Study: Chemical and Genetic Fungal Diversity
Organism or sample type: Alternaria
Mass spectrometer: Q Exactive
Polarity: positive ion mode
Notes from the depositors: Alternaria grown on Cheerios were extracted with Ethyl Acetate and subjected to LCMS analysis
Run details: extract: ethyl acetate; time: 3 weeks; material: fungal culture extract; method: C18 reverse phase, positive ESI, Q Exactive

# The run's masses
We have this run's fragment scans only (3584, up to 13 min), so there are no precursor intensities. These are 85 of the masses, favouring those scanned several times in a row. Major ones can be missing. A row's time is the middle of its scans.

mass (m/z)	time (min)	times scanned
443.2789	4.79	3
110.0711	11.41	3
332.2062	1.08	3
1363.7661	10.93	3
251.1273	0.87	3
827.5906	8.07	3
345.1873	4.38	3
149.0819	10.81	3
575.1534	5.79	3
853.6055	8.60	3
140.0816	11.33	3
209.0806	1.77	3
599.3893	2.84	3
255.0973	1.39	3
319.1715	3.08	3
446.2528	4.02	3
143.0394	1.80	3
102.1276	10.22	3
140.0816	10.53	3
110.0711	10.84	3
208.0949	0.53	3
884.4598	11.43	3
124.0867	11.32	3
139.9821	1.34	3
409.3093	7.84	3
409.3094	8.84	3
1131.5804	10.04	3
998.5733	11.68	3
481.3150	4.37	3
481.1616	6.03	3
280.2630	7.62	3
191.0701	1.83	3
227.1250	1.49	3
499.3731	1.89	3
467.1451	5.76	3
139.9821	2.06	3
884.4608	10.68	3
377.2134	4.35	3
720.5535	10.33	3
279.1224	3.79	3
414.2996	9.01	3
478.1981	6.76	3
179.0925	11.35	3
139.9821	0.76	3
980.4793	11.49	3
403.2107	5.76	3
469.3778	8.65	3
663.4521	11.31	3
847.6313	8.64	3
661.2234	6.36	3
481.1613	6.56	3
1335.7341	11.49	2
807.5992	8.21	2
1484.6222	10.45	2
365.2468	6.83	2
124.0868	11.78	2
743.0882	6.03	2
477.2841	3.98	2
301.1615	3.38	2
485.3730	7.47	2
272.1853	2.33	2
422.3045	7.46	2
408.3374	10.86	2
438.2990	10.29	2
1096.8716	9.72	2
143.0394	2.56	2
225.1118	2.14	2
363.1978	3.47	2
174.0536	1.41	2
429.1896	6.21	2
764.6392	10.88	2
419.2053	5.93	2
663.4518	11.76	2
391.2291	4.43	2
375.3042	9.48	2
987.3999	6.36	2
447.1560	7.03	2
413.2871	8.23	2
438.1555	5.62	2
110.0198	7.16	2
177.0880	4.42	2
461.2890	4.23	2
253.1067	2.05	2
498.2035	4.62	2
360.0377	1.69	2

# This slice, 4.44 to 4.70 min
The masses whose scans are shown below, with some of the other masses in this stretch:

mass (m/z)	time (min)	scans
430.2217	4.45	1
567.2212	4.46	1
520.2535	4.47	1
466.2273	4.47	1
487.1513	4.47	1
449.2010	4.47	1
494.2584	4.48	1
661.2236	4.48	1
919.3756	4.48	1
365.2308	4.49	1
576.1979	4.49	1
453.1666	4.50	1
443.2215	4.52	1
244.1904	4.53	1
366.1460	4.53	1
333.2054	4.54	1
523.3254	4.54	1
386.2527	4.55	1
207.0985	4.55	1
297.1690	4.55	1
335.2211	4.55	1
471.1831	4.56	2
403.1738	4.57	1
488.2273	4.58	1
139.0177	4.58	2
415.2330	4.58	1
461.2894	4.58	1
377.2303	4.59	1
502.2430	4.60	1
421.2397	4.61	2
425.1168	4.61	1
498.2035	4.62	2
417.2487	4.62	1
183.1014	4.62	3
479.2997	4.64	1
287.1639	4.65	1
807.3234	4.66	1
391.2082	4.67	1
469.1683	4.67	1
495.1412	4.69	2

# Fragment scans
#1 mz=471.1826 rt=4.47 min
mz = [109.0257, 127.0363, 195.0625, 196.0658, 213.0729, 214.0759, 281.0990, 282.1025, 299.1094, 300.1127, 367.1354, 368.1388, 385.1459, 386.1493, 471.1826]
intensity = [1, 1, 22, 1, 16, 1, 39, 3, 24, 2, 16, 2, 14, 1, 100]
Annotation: [M+Na]+ of C20H32O11, probably CC(O)CC(=O)OC(C)CC(=O)OC(C)CC(=O)OC(C)CC(=O)OC(C)CC(=O)O. Confidence 0.78.
Fragment ions: 195.0625 = C8H12NaO4+ | 213.0729 = C8H14NaO5+ | 281.0990 = C12H18NaO6+ | 299.1094 = C12H20NaO7+ | 367.1354 = C16H24NaO8+ | 385.1459 = C16H26NaO9+ | 471.1826 = precursor
Chance of each structure for C20H32O11 [M+Na]+: 0.78 CC(O)CC(=O)OC(C)CC(=O)OC(C)CC(=O)OC(C)CC(=O)OC(C)CC(=O)O | 0.22 other

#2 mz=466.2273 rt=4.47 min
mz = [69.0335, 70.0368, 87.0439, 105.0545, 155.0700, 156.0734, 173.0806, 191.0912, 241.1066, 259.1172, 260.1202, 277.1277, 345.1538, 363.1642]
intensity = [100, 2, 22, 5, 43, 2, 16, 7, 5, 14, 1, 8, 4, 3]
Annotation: [M+NH4]+ of C20H32O11; best candidate, uncertain: CC(O)CC(=O)OC(C)CC(=O)OC(C)CC(=O)OC(C)CC(=O)OC(C)CC(=O)O. Confidence 0.68.
Fragment ions: 69.0335 = C4H5O+ | 87.0439 = C4H7O2+ | 105.0545 = C4H9O3+ | 155.0700 = C8H11O3+ | 173.0806 = C8H13O4+ | 191.0912 = C8H15O5+ | 241.1066 = C12H17O5+ | 259.1172 = C12H19O6+ | 277.1277 = C12H21O7+
Chance of each structure for C20H32O11 [M+NH4]+: 0.68 CC(O)CC(=O)OC(C)CC(=O)OC(C)CC(=O)OC(C)CC(=O)OC(C)CC(=O)O | 0.32 other

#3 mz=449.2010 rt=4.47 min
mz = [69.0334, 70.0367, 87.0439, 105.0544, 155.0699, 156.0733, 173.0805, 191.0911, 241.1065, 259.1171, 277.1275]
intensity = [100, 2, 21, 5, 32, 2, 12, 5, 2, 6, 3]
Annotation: Elutes with scan 2, and together they fit one molecule, C20H32O11, as [M+NH4]+ there and [M+H]+ here. So this ion is probably C20H33O11+.
Fragment ions: 69.0334 = C4H5O+ | 87.0439 = C4H7O2+ | 105.0544 = C4H9O3+ | 155.0699 = C8H11O3+ | 173.0805 = C8H13O4+ | 191.0911 = C8H15O5+ | 259.1171 = C12H19O6+

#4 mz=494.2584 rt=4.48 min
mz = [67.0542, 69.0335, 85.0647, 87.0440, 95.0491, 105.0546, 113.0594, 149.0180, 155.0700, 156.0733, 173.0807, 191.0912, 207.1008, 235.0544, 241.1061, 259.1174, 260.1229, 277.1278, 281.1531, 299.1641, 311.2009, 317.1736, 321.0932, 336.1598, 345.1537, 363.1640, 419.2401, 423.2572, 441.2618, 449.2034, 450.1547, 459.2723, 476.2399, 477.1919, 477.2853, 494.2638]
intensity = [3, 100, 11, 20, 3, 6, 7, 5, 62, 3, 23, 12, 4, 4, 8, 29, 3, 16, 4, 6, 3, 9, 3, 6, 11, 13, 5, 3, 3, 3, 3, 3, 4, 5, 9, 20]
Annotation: Likely formula C22H36O11 ([M+NH4]+, ion C22H40NO11+). Confidence 0.88.
Fragment ions: 69.0335 = C4H5O+ | 85.0647 = C5H9O+ | 87.0440 = C4H7O2+ | 105.0546 = C4H9O3+ | 113.0594 = C6H9O2+ | 155.0700 = C8H11O3+ | 173.0807 = C8H13O4+ | 191.0912 = C8H15O5+ | 241.1061 = C12H17O5+ | 259.1174 = C12H19O6+ | 277.1278 = C12H21O7+ | 299.1641 = C19H23O3+ | 317.1736 = C19H25O4+ | 345.1537 = C16H25O8+ | 363.1640 = C16H27O9+ | 494.2638 = precursor
Chance of each structure for C22H36O11 [M+NH4]+: 0.22 CCOC(=O)CC(C)OC(=O)CC(C)OC(=O)CC(C)OC(=O)CC(C)OC(=O)CC(C)O (in silico) | 0.78 other

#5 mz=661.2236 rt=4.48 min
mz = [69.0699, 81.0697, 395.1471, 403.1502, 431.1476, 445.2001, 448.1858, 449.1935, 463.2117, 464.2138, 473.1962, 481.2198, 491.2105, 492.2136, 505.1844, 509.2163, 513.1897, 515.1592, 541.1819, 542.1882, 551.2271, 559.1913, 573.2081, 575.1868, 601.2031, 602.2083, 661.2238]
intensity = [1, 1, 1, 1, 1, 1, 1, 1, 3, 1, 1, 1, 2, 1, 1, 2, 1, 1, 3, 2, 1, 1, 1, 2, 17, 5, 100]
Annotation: [M+Na]+ of C34H38O12; best candidate, uncertain: Cochliodone A, CC(=O)OC1(C)C(=O)C2=COC3(CCCC(C)O3)CC2=C(C2=C3CC4(CCCC(C)O4)OC=C3C(=O)C(C)(OC(C)=O)C2=O)C1=O. Confidence 0.55.
Fragment ions: 81.0697 = C6H9+ | 403.1502 = C23H24NaO5+ | 445.2001 = C28H29O5+ | 463.2117 = C28H31O6+ | 473.1962 = C29H29O6+ | 509.2163 = C29H33O8+ | 541.1819 = C30H30NaO8+ | 542.1882 = C30H31NaO8+• | 551.2271 = C31H35O9+ | 559.1913 = C30H32NaO9+ | 575.1868 = C30H32NaO10+ | 601.2031 = C32H34NaO10+ | 661.2238 = precursor
Chance of each structure for C34H38O12 [M+Na]+: 0.55 Cochliodone A, CC(=O)OC1(C)C(=O)C2=COC3(CCCC(C)O3)CC2=C(C2=C3CC4(CCCC(C)O4)OC=C3C(=O)C(C)(OC(C)=O)C2=O)C1=O | 0.03 Cochliodone H, CC(=O)OC1(C)C(=O)C2=COC(CCCC(C)O)=CC2=C(C2=C3CC4(CCCC(C)O4)OC=C3C(=O)C(C)(OC(C)=O)C2=O)C1=O | 0.42 other

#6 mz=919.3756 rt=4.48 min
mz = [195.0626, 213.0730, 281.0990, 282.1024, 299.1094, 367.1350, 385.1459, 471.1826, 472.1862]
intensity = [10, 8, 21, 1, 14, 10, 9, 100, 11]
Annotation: Elutes with scan 1, and together they fit one molecule, C20H32O11, as [M+Na]+ there and [2M+Na]+ here. [2M+Na]+ of C20H32O11, probably CC(O)CC(=O)OC(C)CC(=O)OC(C)CC(=O)OC(C)CC(=O)OC(C)CC(=O)O. This ion alone may not settle the call. Confidence 0.71.
Fragment ions: 195.0626 = C8H12NaO4+ | 213.0730 = C8H14NaO5+ | 281.0990 = C12H18NaO6+ | 299.1094 = C12H20NaO7+ | 367.1350 = C16H24NaO8+ | 385.1459 = C16H26NaO9+ | 471.1826 = C20H32NaO11+

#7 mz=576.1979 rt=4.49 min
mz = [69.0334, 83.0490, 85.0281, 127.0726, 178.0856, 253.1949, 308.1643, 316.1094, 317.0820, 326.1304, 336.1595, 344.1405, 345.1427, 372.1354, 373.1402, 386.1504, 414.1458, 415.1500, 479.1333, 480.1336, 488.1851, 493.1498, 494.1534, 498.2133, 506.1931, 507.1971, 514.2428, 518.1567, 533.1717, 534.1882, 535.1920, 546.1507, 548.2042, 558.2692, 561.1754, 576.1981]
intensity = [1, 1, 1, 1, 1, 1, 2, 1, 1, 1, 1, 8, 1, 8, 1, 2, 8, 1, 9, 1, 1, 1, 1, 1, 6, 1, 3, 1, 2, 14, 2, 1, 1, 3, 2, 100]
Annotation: Neutral losses: C2H2O to 534.1882, C6H10O5 to 414.1458. Small ions: 85.0281 C4H5O2+, 83.0490 C5H7O+, 69.0334 C4H5O+. Formula candidates: C33H31NNaO7+, score 0.10. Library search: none.

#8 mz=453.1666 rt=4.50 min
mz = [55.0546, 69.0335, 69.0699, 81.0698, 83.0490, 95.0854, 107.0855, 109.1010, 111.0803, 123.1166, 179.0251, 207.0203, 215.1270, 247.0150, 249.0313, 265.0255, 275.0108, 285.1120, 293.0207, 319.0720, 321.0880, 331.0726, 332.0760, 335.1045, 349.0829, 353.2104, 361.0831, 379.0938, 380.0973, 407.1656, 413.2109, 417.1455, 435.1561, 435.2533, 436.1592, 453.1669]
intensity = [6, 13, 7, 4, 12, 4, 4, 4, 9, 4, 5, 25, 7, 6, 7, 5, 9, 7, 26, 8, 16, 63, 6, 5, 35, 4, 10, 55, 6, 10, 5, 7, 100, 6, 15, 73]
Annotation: Neutral losses: H2O to 435.1561. Small ions: 111.0803 C7H11O+, 83.0490 C5H7O+, 69.0699 C5H9+, 69.0335 C4H5O+, 55.0546 C4H7+. No confident formula. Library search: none.

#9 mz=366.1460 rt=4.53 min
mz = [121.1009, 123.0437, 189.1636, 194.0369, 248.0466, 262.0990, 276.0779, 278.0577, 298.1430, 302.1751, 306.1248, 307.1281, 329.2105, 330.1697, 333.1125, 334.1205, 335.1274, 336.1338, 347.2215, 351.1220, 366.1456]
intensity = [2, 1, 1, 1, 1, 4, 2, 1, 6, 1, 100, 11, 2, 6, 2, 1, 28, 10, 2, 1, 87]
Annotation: Likely formula C19H24ClNO4 ([M+H]+, ion C19H25ClNO4+). Confidence 0.87.
Fragment ions: 298.1430 = C18H20NO3+ | 306.1248 = C17H21ClNO2+ | 330.1697 = C19H24NO4+ | 335.1274 = C18H22ClNO3+• | 366.1456 = precursor

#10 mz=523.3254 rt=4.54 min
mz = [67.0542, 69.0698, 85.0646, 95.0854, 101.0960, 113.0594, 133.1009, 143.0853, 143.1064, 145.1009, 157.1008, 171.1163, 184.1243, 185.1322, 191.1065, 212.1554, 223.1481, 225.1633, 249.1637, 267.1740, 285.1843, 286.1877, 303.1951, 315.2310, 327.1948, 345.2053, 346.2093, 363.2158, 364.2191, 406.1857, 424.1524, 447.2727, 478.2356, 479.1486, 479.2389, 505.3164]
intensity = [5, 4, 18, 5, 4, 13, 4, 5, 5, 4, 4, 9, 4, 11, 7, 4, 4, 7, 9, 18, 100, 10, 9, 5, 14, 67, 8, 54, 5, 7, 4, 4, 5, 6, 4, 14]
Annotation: Likely formula C29H46O8 ([M+H]+, ion C29H47O8+). Confidence 0.98.
Fragment ions: 67.0542 = C5H7+ | 69.0698 = C5H9+ | 85.0646 = C5H9O+ | 95.0854 = C7H11+ | 101.0960 = C6H13O+ | 113.0594 = C6H9O2+ | 133.1009 = C10H13+ | 143.0853 = C11H11+ | 143.1064 = C8H15O2+ | 145.1009 = C11H13+ | 157.1008 = C12H13+ | 171.1163 = C13H15+ | 185.1322 = C14H17+ | 191.1065 = C12H15O2+ | 225.1633 = C17H21+ | 249.1637 = C19H21+ | 267.1740 = C19H23O+ | 285.1843 = C19H25O2+ | 303.1951 = C19H27O3+ | 315.2310 = C21H31O2+ | 345.2053 = C21H29O4+ | 363.2158 = C21H31O5+ | 505.3164 = C29H45O7+

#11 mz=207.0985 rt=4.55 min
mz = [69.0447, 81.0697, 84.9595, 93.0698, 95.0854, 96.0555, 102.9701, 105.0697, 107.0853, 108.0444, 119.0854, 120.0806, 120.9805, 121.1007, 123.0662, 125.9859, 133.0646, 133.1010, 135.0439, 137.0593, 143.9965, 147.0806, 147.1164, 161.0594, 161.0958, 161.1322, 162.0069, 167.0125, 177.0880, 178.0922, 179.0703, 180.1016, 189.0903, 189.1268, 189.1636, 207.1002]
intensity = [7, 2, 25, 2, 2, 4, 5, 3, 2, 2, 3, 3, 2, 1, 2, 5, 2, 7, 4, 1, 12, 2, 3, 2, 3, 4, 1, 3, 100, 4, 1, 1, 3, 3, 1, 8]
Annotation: The ion is C8H11N6O+. Possibly formed in the source. Confidence 0.91.
Fragment ions: 69.0447 = C3H5N2+ | 96.0555 = C4H6N3+ | 177.0880 = C7H9N6+ | 207.1002 = precursor

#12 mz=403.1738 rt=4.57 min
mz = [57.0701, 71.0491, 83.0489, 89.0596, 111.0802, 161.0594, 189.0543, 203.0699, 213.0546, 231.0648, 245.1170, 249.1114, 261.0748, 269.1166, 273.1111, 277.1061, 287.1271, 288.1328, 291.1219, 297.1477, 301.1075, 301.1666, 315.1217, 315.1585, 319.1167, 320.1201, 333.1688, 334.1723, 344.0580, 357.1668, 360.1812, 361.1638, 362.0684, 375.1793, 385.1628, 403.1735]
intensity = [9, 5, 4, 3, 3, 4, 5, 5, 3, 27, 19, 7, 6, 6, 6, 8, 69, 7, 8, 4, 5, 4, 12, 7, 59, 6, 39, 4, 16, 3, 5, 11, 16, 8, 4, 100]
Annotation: Likely formula C22H26O7 ([M+H]+, ion C22H27O7+). Confidence 0.98.
Fragment ions: 57.0701 = C4H9+ | 71.0491 = C4H7O+ | 83.0489 = C5H7O+ | 89.0596 = C4H9O2+ | 111.0802 = C7H11O+ | 161.0594 = C10H9O2+ | 189.0543 = C11H9O3+ | 203.0699 = C12H11O3+ | 213.0546 = C13H9O3+ | 231.0648 = C13H11O4+ | 245.1170 = C15H17O3+ | 249.1114 = C14H17O4+ | 261.0748 = C14H13O5+ | 269.1166 = C17H17O3+ | 273.1111 = C16H17O4+ | 277.1061 = C15H17O5+ | 287.1271 = C17H19O4+ | 291.1219 = C16H19O5+ | 297.1477 = C19H21O3+ | 301.1075 = C17H17O5+ | 315.1217 = C18H19O5+ | 315.1585 = C19H23O4+ | 319.1167 = C17H19O6+ | 333.1688 = C19H25O5+ | 361.1638 = C20H25O6+ | 375.1793 = C21H27O6+ | 385.1628 = C22H25O6+ | 403.1735 = precursor

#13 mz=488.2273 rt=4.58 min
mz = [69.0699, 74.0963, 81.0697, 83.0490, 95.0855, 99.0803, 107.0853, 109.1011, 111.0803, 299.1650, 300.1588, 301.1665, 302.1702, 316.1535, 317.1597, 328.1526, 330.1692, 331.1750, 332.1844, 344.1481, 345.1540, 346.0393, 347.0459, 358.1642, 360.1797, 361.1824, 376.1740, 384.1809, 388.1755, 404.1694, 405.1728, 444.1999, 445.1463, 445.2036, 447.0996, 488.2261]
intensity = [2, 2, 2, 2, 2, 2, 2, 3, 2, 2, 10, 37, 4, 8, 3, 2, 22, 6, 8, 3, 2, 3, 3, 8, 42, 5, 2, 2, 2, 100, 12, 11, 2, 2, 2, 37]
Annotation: C26H34NO8+ fits the precursor's mass; [M+H]+ of C26H33NO8. Structure not assigned.
Fragment ions: 300.1588 = C18H22NO3+ | 301.1665 = C18H23NO3+• | 316.1535 = C18H22NO4+ | 330.1692 = C19H24NO4+ | 332.1844 = C19H26NO4+ | 358.1642 = C20H24NO5+ | 360.1797 = C20H26NO5+ | 404.1694 = C21H26NO7+ | 444.1999 = C24H30NO7+ | 488.2261 = precursor

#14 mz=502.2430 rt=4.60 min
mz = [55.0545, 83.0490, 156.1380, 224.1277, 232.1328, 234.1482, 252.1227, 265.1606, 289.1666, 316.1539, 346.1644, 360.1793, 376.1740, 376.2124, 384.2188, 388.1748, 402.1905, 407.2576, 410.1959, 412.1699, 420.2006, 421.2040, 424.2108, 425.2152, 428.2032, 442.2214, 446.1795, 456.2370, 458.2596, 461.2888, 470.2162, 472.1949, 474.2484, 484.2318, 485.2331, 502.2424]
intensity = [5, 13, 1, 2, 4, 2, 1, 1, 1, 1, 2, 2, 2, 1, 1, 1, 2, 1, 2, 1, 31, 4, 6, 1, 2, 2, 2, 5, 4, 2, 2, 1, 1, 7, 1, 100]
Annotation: The ion is C27H36NO8+. Confidence 0.97.
Fragment ions: 55.0545 = C4H7+ | 83.0490 = C5H7O+ | 224.1277 = C12H18NO3+ | 232.1328 = C14H18NO2+ | 234.1482 = C14H20NO2+ | 252.1227 = C13H18NO4+ | 346.1644 = C19H24NO5+ | 360.1793 = C20H26NO5+ | 376.1740 = C20H26NO6+ | 376.2124 = C21H30NO5+ | 388.1748 = C21H26NO6+ | 402.1905 = C22H28NO6+ | 410.1959 = C24H28NO5+ | 420.2006 = C22H30NO7+ | 424.2108 = C25H30NO5+ | 442.2214 = C25H32NO6+ | 446.1795 = C23H28NO8+ | 456.2370 = C26H34NO6+ | 470.2162 = C26H32NO7+ | 472.1949 = C25H30NO8+ | 484.2318 = C27H34NO7+ | 502.2424 = precursor

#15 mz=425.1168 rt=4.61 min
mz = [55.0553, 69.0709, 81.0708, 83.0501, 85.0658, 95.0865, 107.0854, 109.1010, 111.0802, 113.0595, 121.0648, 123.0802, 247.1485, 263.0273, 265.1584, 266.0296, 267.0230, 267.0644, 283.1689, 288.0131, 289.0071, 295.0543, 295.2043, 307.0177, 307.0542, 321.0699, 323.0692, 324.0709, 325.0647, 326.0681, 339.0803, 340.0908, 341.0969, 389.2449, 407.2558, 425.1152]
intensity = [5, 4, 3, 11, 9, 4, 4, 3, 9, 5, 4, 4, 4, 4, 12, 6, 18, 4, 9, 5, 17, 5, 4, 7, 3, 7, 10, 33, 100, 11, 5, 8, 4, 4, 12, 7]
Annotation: Small ions: 113.0595 C6H9O2+, 111.0802 C7H11O+. No confident formula. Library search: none.

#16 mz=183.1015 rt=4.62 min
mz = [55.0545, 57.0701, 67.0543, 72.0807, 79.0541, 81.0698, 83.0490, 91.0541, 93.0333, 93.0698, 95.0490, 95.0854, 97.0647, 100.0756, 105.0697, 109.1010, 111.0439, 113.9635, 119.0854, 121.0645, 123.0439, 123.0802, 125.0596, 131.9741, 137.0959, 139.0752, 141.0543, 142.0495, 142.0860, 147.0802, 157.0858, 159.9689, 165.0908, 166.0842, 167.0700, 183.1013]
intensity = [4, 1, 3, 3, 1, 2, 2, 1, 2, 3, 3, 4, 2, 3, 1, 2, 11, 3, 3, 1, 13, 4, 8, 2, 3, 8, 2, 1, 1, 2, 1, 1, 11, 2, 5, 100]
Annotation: Likely formula C10H14O3 ([M+H]+, ion C10H15O3+). Confidence 0.87.
Fragment ions: 55.0545 = C4H7+ | 57.0701 = C4H9+ | 67.0543 = C5H7+ | 79.0541 = C6H7+ | 81.0698 = C6H9+ | 83.0490 = C5H7O+ | 91.0541 = C7H7+ | 93.0333 = C6H5O+ | 93.0698 = C7H9+ | 95.0490 = C6H7O+ | 95.0854 = C7H11+ | 97.0647 = C6H9O+ | 105.0697 = C8H9+ | 109.1010 = C8H13+ | 111.0439 = C6H7O2+ | 119.0854 = C9H11+ | 121.0645 = C8H9O+ | 123.0439 = C7H7O2+ | 123.0802 = C8H11O+ | 125.0596 = C7H9O2+ | 137.0959 = C9H13O+ | 139.0752 = C8H11O2+ | 141.0543 = C7H9O3+ | 147.0802 = C10H11O+ | 157.0858 = C8H13O3+ | 165.0908 = C10H13O2+ | 167.0700 = C9H11O3+ | 183.1013 = precursor

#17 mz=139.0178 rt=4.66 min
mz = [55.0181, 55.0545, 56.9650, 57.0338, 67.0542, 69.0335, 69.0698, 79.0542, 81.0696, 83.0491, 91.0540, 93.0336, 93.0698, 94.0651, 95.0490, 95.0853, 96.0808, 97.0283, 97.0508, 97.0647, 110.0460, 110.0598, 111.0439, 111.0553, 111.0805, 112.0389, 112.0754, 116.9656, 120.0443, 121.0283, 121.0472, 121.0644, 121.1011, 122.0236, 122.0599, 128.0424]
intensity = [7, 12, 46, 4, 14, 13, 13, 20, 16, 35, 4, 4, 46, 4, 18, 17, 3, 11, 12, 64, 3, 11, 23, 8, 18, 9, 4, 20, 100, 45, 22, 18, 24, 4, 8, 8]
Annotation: Reads as calcium adduct ion (CaC4H7N2O+). This scan alone may not settle the call. Confidence 0.77.

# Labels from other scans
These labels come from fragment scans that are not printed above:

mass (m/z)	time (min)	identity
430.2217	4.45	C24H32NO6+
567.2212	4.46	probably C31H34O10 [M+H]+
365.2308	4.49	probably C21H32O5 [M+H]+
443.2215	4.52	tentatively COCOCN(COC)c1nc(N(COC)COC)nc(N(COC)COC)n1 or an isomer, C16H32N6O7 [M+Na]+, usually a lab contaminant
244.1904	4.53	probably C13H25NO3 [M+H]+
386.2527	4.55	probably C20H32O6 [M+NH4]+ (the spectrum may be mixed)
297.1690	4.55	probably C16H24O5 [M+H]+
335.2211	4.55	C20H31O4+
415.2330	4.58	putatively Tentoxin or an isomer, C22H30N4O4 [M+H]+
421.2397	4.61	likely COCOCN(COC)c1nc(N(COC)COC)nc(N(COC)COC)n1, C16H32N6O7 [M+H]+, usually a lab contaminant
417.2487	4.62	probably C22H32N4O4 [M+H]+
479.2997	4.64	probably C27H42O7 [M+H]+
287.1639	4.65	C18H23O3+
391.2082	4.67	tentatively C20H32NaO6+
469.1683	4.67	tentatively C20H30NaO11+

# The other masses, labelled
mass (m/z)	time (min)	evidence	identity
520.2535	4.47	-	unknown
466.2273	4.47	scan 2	tentatively CC(O)CC(=O)OC(C)CC(=O)OC(C)CC(=O)OC(C)CC(=O)OC(C)CC(=O)O, C20H32O11 [M+NH4]+
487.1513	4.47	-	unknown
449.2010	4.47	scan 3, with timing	probably [M+H]+ of the molecule that gives 466.2273 (C20H32O11)
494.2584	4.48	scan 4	probably C22H36O11 [M+NH4]+
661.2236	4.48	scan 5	tentatively Cochliodone A, C34H38O12 [M+Na]+
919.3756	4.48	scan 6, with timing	probably [2M+Na]+ of the molecule that gives 471.1831 (C20H32O11)
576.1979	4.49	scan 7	unknown
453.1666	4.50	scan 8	unknown
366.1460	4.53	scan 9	probably C19H24ClNO4 [M+H]+
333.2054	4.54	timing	probably [M+H-2H2O]+ of the molecule that gives 386.2527 (C20H32O6)
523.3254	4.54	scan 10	probably C29H46O8 [M+H]+
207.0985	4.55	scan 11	probably C8H11N6O+
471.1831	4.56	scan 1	likely CC(O)CC(=O)OC(C)CC(=O)OC(C)CC(=O)OC(C)CC(=O)OC(C)CC(=O)O, C20H32O11 [M+Na]+
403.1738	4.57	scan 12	probably C22H26O7 [M+H]+
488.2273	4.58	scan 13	probably C26H33NO8 [M+H]+
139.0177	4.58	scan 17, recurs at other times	probably a calcium adduct ion (perhaps background, or a peak's tail)
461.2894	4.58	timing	probably [M+H-H2O]+ of the molecule that gives 479.2997 (C27H42O7)
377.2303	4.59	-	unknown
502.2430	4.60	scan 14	C27H36NO8+
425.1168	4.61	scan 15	unknown
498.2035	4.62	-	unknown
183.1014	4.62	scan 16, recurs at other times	probably C10H14O3 [M+H]+ (perhaps background, or a peak's tail)
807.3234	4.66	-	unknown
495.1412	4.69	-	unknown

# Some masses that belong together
- At 4.47 min, 2 masses probably come from one molecule, tentatively CC(O)CC(=O)OC(C)CC(=O)OC(C)CC(=O)OC(C)CC(=O)OC(C)CC(=O)O (C20H32O11): 466.2273 [M+NH4]+ and 449.2010 [M+H]+.
- At 4.55 min, 2 masses probably come from one molecule, C20H32O6: 386.2527 [M+NH4]+ and 333.2054 [M+H-2H2O]+.
- At 4.56 min, 2 masses probably come from one molecule, likely CC(O)CC(=O)OC(C)CC(=O)OC(C)CC(=O)OC(C)CC(=O)OC(C)CC(=O)O (C20H32O11): 471.1831 [M+Na]+ and 919.3756 [2M+Na]+.
- At 4.64 min, 2 masses probably come from one molecule, C27H42O7: 479.2997 [M+H]+ and 461.2894 [M+H-H2O]+.